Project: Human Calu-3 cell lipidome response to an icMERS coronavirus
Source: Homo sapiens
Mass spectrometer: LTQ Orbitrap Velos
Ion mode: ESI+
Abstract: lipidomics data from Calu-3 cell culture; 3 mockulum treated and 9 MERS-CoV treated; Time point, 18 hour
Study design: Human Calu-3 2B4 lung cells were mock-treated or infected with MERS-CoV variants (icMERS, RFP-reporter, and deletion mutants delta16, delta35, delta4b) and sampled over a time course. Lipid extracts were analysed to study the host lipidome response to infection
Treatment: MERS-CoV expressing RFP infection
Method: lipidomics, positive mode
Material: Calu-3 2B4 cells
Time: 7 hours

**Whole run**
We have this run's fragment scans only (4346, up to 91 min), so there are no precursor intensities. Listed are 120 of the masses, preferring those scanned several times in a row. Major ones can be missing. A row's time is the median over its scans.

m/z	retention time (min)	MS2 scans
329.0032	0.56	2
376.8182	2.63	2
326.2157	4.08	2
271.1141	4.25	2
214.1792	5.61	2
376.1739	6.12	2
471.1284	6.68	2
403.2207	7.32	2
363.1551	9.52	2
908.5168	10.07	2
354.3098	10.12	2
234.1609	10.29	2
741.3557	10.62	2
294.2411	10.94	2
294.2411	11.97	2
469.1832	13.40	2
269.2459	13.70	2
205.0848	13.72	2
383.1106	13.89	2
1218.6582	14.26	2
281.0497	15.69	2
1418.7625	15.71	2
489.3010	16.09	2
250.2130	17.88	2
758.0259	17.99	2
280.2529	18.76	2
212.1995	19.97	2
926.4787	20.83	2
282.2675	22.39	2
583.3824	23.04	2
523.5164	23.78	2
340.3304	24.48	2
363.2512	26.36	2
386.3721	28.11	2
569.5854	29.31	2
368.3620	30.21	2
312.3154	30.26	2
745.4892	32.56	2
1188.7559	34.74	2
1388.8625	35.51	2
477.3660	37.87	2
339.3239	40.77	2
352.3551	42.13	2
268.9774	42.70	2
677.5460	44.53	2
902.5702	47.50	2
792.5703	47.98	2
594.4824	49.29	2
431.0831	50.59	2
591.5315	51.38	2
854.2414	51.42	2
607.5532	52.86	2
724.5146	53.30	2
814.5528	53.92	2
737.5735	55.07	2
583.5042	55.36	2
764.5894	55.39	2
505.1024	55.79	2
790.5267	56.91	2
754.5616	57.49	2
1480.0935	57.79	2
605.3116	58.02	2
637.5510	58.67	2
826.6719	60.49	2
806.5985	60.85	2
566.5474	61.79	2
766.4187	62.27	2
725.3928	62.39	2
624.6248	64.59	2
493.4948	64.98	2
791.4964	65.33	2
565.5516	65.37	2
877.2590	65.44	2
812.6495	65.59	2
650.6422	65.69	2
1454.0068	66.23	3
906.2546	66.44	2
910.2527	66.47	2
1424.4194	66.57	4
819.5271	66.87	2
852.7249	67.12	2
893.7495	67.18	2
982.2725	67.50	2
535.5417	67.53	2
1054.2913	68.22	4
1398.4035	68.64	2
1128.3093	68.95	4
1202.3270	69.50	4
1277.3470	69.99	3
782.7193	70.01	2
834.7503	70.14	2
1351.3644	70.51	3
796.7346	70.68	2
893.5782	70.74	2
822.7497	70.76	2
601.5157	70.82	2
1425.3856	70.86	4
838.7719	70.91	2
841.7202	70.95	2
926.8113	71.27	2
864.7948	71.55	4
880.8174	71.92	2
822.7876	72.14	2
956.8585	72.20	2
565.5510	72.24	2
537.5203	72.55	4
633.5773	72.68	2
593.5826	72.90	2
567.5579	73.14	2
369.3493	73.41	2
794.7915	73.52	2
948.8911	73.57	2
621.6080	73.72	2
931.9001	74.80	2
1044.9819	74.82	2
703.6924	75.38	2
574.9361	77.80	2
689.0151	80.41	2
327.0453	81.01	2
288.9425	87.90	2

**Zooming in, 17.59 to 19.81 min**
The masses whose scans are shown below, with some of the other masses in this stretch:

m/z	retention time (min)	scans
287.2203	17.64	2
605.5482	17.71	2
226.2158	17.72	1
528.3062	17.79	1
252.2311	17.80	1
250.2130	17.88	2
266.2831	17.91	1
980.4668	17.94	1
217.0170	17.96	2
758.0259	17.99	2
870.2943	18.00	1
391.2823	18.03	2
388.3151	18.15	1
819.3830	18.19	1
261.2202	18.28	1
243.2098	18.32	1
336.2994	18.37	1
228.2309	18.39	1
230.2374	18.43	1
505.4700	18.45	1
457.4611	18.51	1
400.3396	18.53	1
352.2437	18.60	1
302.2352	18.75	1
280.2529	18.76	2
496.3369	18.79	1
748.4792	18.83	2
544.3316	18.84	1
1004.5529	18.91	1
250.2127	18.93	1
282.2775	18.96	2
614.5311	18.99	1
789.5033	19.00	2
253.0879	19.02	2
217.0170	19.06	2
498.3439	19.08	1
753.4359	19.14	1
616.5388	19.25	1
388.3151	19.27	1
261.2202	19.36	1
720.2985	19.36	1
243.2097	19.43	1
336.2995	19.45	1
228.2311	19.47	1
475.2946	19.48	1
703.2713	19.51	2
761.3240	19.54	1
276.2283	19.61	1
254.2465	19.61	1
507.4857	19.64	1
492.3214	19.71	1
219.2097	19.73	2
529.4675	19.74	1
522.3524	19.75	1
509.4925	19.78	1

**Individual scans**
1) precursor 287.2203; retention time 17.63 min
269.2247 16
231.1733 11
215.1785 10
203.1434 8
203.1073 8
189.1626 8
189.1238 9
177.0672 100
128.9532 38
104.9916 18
Best ion formula, uncertain: C16H31O4+. A better scan would help confirm this.

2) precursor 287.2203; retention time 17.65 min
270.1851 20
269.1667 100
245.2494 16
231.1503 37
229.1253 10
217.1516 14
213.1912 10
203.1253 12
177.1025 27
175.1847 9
Best ion formula, uncertain: C16H31O4+. Some main peaks are unassigned, so the spectrum may be mixed.

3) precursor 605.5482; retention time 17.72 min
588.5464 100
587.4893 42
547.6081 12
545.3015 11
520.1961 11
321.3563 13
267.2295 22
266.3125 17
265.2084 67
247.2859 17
Composition C39H73O4+; not identified further. A better scan would help confirm this.

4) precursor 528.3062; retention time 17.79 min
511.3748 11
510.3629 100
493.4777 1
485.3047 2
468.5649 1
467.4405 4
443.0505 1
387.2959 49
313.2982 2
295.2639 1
Composition C27H47NO7P+; not identified further. A better scan would help confirm this. Some main peaks are unassigned, so the spectrum may be mixed.

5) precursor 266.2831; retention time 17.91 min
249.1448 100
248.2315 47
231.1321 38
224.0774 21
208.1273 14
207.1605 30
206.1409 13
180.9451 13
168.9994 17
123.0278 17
Best ion formula, uncertain: C18H36N+. Some main peaks are unassigned, so the spectrum may be mixed.

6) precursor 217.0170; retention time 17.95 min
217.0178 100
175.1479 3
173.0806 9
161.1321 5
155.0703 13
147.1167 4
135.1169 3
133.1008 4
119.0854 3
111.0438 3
Small ions: 111.0438 C6H7O2+. No formula scored well. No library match.

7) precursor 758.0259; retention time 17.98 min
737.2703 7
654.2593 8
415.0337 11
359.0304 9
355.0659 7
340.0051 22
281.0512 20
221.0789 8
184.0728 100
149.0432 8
Reads as siloxane background ion. (p = 0.95)

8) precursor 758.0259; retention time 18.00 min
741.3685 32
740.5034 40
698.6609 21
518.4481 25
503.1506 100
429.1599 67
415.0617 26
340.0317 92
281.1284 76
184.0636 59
Reads as siloxane background ion. A better scan would help confirm this. (p = 0.93)

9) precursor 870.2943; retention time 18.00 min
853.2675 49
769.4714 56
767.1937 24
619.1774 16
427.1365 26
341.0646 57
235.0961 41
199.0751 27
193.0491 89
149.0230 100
Best ion formula, uncertain: C46H48NO16+. (p = 0.66).
Fragment ions:
853.2675 = C46H45O16+ loss of NH3
767.1937 = C41H35O15+ loss of C5H13NO
619.1774 = C33H31O12+
427.1365 = C23H23O8+
341.0646 = C18H13O7+
235.0961 = C13H15O4+
199.0751 = C13H11O2+
193.0491 = C10H9O4+
149.0230 = C8H5O3+

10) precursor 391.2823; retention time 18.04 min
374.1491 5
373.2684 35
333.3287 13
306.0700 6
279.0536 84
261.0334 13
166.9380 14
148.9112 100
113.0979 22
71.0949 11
Best ion formula, uncertain: C24H39O4+. Some main peaks are unassigned, so the spectrum may be mixed.

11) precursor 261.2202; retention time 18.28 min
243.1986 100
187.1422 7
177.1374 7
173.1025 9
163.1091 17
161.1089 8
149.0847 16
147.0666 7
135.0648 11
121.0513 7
Best ion formula, uncertain: C18H29O+. A better scan would help confirm this. Some main peaks are unassigned, so the spectrum may be mixed.

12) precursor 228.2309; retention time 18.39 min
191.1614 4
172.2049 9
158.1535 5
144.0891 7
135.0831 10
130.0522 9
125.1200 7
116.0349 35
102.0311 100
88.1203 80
Best ion formula, uncertain: C14H30NO+. A better scan would help confirm this. Some main peaks are unassigned, so the spectrum may be mixed.

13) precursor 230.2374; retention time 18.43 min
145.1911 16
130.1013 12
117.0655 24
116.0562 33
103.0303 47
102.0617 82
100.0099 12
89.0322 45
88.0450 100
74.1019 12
No formula scored well. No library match.

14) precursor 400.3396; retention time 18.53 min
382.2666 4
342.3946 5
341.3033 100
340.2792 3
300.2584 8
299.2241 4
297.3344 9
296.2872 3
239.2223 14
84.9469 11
Composition C23H46NO4+; not identified further. A better scan would help confirm this. (p = 0.95).
Fragment ions:
341.3033 = C21H41O3+ loss of C2H5NO

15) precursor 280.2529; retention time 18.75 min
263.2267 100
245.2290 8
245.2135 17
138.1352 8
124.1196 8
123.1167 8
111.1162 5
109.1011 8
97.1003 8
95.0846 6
Mass differences fit NH3 to 263.2267. No formula scored well. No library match.

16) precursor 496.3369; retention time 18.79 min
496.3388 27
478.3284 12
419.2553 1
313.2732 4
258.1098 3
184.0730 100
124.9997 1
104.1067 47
Level 3: LPC 16:0 | C24H50NO7P | [M+H]+.
Fragment ions:
496.3388 = C24H51NO7P+ precursor
478.3284 = C24H49NO6P+ loss of H2O
313.2732 = C19H37O3+ loss of C5H14NO4P
184.0730 = C5H15NO4P+
104.1067 = C5H14NO+

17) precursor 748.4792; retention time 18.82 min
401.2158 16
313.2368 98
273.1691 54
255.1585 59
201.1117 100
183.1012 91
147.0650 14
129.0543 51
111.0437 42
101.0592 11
Ion C38H70NO13+, likely [M+NH4]+ of C38H66O13; structure open. (p = 0.84).
Fragment ions:
401.2158 = C20H33O8+
313.2368 = C18H33O4+
273.1691 = C14H25O5+
255.1585 = C14H23O4+
201.1117 = C10H17O4+
183.1012 = C10H15O3+
147.0650 = C6H11O4+
129.0543 = C6H9O3+
111.0437 = C6H7O2+
101.0592 = C5H9O2+

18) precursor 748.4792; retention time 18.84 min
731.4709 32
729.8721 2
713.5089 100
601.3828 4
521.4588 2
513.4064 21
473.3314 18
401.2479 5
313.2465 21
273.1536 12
Best ion formula, uncertain: C38H70NO13+. A better scan would help confirm this. Some main peaks are unassigned, so the spectrum may be mixed.

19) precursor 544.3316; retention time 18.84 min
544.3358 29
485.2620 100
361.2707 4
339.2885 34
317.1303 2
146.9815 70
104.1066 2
Ion C26H52NNaO7P+, likely [M+Na]+ of C26H52NO7P; structure open. (p = 0.99). Class: Glycerophospholipids.
Fragment ions:
544.3358 = C26H52NNaO7P+ precursor
485.2620 = C23H43NaO7P+ loss of C3H9N
361.2707 = C21H38NaO3+ loss of C5H14NO4P
339.2885 = C21H39O3+
146.9815 = C2H5NaO4P+

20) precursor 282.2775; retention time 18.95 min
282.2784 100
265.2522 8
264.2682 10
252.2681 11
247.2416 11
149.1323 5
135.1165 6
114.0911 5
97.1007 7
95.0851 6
Composition C18H36NO+; not identified further. (p = 1.00).
Fragment ions:
282.2784 = C18H36NO+ precursor
265.2522 = C18H33O+ loss of NH3
264.2682 = C18H34N+ loss of H2O
252.2681 = C17H34N+ loss of CH2O
247.2416 = C18H31+ loss of H2O + NH3
149.1323 = C11H17+
135.1165 = C10H15+
114.0911 = C6H12NO+ loss of C12H24
97.1007 = C7H13+ loss of C11H23NO
95.0851 = C7H11+ loss of C11H25NO

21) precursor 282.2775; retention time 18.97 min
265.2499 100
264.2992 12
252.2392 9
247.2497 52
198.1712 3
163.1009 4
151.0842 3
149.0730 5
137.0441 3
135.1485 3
Best ion formula, uncertain: C18H36NO+.

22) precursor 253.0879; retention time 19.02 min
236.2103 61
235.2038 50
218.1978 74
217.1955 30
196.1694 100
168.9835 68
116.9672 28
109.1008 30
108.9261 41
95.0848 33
Small ions: 109.1008 C8H13+, 95.0848 C7H11+. No formula scored well. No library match.

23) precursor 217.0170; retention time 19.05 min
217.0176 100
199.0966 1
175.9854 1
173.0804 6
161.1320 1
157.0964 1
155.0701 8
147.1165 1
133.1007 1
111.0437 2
Small ions: 111.0437 C6H7O2+. No formula scored well. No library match.

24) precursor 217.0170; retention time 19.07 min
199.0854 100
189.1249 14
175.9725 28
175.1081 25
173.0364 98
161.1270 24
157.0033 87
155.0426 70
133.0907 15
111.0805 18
No formula scored well. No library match.

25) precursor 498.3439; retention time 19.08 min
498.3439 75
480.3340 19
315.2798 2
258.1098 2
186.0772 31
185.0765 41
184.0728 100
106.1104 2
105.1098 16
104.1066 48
Best ion formula, uncertain: C24H51NO7P+. The selected precursor is its M+2 isotope peak. (p = 0.78)

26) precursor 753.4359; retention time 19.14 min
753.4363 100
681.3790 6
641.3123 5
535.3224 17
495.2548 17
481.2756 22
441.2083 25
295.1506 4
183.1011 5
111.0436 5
Ion C38H66NaO13+, likely [M+Na]+ of C38H66O13; structure open. This ion alone may not settle the call. (p = 0.71).
Fragment ions:
753.4363 = C38H66NaO13+ precursor
681.3790 = C34H58NaO12+ loss of C4H8O
641.3123 = C30H50NaO13+ loss of C8H16
535.3224 = C28H48NaO8+
495.2548 = C24H40NaO9+
481.2756 = C24H42NaO8+
441.2083 = C20H34NaO9+
295.1506 = C14H24NaO5+
183.1011 = C10H15O3+
111.0436 = C6H7O2+

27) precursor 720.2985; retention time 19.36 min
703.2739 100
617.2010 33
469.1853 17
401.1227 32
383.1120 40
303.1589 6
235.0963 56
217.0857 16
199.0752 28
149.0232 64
Best ion formula, uncertain: C39H46NO12+. (p = 0.69).
Fragment ions:
703.2739 = C39H43O12+ loss of NH3
617.2010 = C34H33O11+ loss of C5H13NO
469.1853 = C26H29O8+
401.1227 = C21H21O8+
383.1120 = C21H19O7+
303.1589 = C18H23O4+
235.0963 = C13H15O4+
217.0857 = C13H13O3+
199.0752 = C13H11O2+
149.0232 = C8H5O3+

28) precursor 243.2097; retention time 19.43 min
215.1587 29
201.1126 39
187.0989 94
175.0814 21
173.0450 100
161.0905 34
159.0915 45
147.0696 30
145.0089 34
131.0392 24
Composition C18H27+; not identified further. A better scan would help confirm this. Some main peaks are unassigned, so the spectrum may be mixed.

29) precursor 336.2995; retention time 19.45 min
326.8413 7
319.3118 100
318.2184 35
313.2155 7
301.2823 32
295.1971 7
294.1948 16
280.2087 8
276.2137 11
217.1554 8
Best ion formula, uncertain: C20H38N3O+. A better scan would help confirm this. Some main peaks are unassigned, so the spectrum may be mixed.

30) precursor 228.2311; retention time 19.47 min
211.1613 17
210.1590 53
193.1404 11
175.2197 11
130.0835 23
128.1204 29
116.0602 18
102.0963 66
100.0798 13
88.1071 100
Best ion formula, uncertain: C14H30NO+. A better scan would help confirm this. Some main peaks are unassigned, so the spectrum may be mixed.

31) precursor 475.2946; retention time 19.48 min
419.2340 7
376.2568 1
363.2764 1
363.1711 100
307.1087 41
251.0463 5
Ion C28H44O4P+, likely [M+H]+ of C28H43O4P; structure open. (p = 0.99).
Possible structures for C28H43O4P [M+H]+ (probability):
0.36 bis(2,4-ditert-butylphenyl) hydrogen phosphate, CC(C)(C)c1ccc(OP(=O)(O)Oc2ccc(C(C)(C)C)cc2C(C)(C)C)c(C(C)(C)C)c1
0.64 none of these
Fragment ions:
419.2340 = C24H36O4P+ loss of C4H8
363.1711 = C20H28O4P+ loss of C8H16
307.1087 = C16H20O4P+ loss of C12H24
251.0463 = C12H12O4P+

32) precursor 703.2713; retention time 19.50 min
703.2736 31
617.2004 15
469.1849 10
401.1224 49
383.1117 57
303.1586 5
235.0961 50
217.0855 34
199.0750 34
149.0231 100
Tentative formulas, best first: C39H43O12+ 0.68. The first would be C39H42O12 as [M+H]+. If C39H43O12+: peaks explained: 617.2004 C34H33O11+, 469.1849 C26H29O8+, 401.1224 C21H21O8+, 383.1117 C21H19O7+, 303.1586 C18H23O4+, 235.0961 C13H15O4+, 217.0855 C13H13O3+, 199.0750 C13H11O2+, 149.0231 C8H5O3+. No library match.

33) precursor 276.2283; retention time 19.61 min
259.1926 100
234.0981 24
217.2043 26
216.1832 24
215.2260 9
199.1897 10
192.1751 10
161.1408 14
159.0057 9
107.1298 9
Composition C16H31NNaO+; not identified further. This ion alone may not settle the call.

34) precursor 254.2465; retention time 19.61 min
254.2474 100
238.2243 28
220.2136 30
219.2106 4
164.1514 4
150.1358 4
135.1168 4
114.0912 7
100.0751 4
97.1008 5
Best ion formula, uncertain: C16H32NO+. This ion alone may not settle the call.

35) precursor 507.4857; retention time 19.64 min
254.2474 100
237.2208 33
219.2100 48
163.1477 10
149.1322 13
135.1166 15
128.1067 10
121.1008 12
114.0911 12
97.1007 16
Composition C32H63N2O2+; not identified further. (p = 0.91).
Fragment ions:
254.2474 = C16H32NO+
237.2208 = C16H29O+
219.2100 = C16H27+
163.1477 = C12H19+
149.1322 = C11H17+
135.1166 = C10H15+
128.1067 = C7H14NO+
121.1008 = C9H13+
114.0911 = C6H12NO+
97.1007 = C7H13+

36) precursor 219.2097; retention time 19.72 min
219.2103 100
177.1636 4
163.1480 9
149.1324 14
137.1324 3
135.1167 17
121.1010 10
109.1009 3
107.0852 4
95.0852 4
Composition C16H27+; not identified further. (p = 1.00).
Fragment ions:
219.2103 = C16H27+ precursor
177.1636 = C13H21+ loss of C3H6
163.1480 = C12H19+ loss of C4H8
149.1324 = C11H17+ loss of C5H10
137.1324 = C10H17+ loss of C6H10
135.1167 = C10H15+ loss of C6H12
121.1010 = C9H13+ loss of C7H14
109.1009 = C8H13+ loss of C8H14
107.0852 = C8H11+ loss of C8H16
95.0852 = C7H11+ loss of C9H16

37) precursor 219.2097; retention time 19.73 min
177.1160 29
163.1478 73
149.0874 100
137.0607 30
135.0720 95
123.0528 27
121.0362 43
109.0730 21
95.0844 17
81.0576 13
Composition C16H27+; not identified further. A better scan would help confirm this. Some main peaks are unassigned, so the spectrum may be mixed.

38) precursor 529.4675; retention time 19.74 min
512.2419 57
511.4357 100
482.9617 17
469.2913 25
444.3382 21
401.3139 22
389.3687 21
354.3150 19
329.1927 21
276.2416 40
Best ion formula, uncertain: C32H62N2NaO2+. This ion alone may not settle the call.

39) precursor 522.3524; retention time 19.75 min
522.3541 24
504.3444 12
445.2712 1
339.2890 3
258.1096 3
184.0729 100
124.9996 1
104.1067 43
Lipid: LPC 18:1 (C26H52NO7P, [M+H]+).
Fragment ions:
522.3541 = C26H53NO7P+ precursor
504.3444 = C26H51NO6P+ loss of H2O
184.0729 = C5H15NO4P+
104.1067 = C5H14NO+

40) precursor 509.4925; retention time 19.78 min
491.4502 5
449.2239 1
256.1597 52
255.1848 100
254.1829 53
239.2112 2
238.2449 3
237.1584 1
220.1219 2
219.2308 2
Best ion formula, uncertain: C32H63N2O2+. The selected precursor is its M+2 isotope peak.

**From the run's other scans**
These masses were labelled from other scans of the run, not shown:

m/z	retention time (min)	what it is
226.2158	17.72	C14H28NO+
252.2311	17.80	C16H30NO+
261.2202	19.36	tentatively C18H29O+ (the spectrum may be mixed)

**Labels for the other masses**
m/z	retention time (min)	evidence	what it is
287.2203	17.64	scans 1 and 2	tentatively C16H31O4+
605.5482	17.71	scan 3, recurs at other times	probably C39H73O4+ (perhaps background, or a peak's tail)
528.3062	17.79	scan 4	probably C27H47NO7P+ (the spectrum may be mixed)
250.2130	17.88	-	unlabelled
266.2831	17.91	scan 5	tentatively C18H36N+ (the spectrum may be mixed)
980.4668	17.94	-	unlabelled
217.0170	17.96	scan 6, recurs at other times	unlabelled (perhaps background, or a peak's tail)
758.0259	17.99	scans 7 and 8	probably a siloxane background ion
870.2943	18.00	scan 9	tentatively C46H48NO16+
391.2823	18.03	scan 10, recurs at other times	tentatively C24H39O4+ (the spectrum may be mixed) (perhaps background, or a peak's tail)
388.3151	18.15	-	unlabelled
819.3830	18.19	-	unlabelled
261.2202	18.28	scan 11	tentatively C18H29O+ (the spectrum may be mixed)
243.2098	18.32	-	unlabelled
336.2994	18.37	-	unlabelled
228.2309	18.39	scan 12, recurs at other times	tentatively C14H30NO+ (the spectrum may be mixed) (perhaps background, or a peak's tail)
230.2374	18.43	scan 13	unlabelled
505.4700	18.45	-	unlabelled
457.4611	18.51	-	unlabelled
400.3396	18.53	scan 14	probably C23H46NO4+
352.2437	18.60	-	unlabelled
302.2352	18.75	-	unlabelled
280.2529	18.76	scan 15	unlabelled
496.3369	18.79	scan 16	LPC 16:0, C24H50NO7P [M+H]+
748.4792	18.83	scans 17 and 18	probably C38H66O13 [M+NH4]+
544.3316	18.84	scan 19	probably C26H52NO7P [M+Na]+
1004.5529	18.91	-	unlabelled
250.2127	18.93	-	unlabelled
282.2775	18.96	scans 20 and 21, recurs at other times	C18H36NO+ (perhaps background, or a peak's tail)
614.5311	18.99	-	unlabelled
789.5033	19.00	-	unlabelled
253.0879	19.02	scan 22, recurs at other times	unlabelled (perhaps background, or a peak's tail)
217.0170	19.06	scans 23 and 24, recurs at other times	unlabelled (perhaps background, or a peak's tail)
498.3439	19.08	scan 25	perhaps an isotope peak of C24H51NO7P+
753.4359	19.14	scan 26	probably C38H66O13 [M+Na]+
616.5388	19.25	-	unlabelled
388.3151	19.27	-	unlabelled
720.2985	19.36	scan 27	tentatively C39H46NO12+
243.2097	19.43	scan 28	probably C18H27+ (the spectrum may be mixed)
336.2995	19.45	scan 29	tentatively C20H38N3O+ (the spectrum may be mixed)
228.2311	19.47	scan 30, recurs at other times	tentatively C14H30NO+ (the spectrum may be mixed) (perhaps background, or a peak's tail)
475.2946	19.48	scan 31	probably C28H43O4P [M+H]+
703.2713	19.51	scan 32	unlabelled
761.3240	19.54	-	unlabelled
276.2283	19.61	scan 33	probably C16H31NNaO+
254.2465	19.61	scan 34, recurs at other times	tentatively C16H32NO+ (perhaps background, or a peak's tail)
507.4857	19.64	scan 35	C32H63N2O2+
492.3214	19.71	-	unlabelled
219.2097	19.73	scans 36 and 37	C16H27+
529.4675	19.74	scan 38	tentatively C32H62N2NaO2+
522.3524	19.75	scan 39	LPC 18:1, C26H52NO7P [M+H]+
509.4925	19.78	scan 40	perhaps an isotope peak of C32H63N2O2+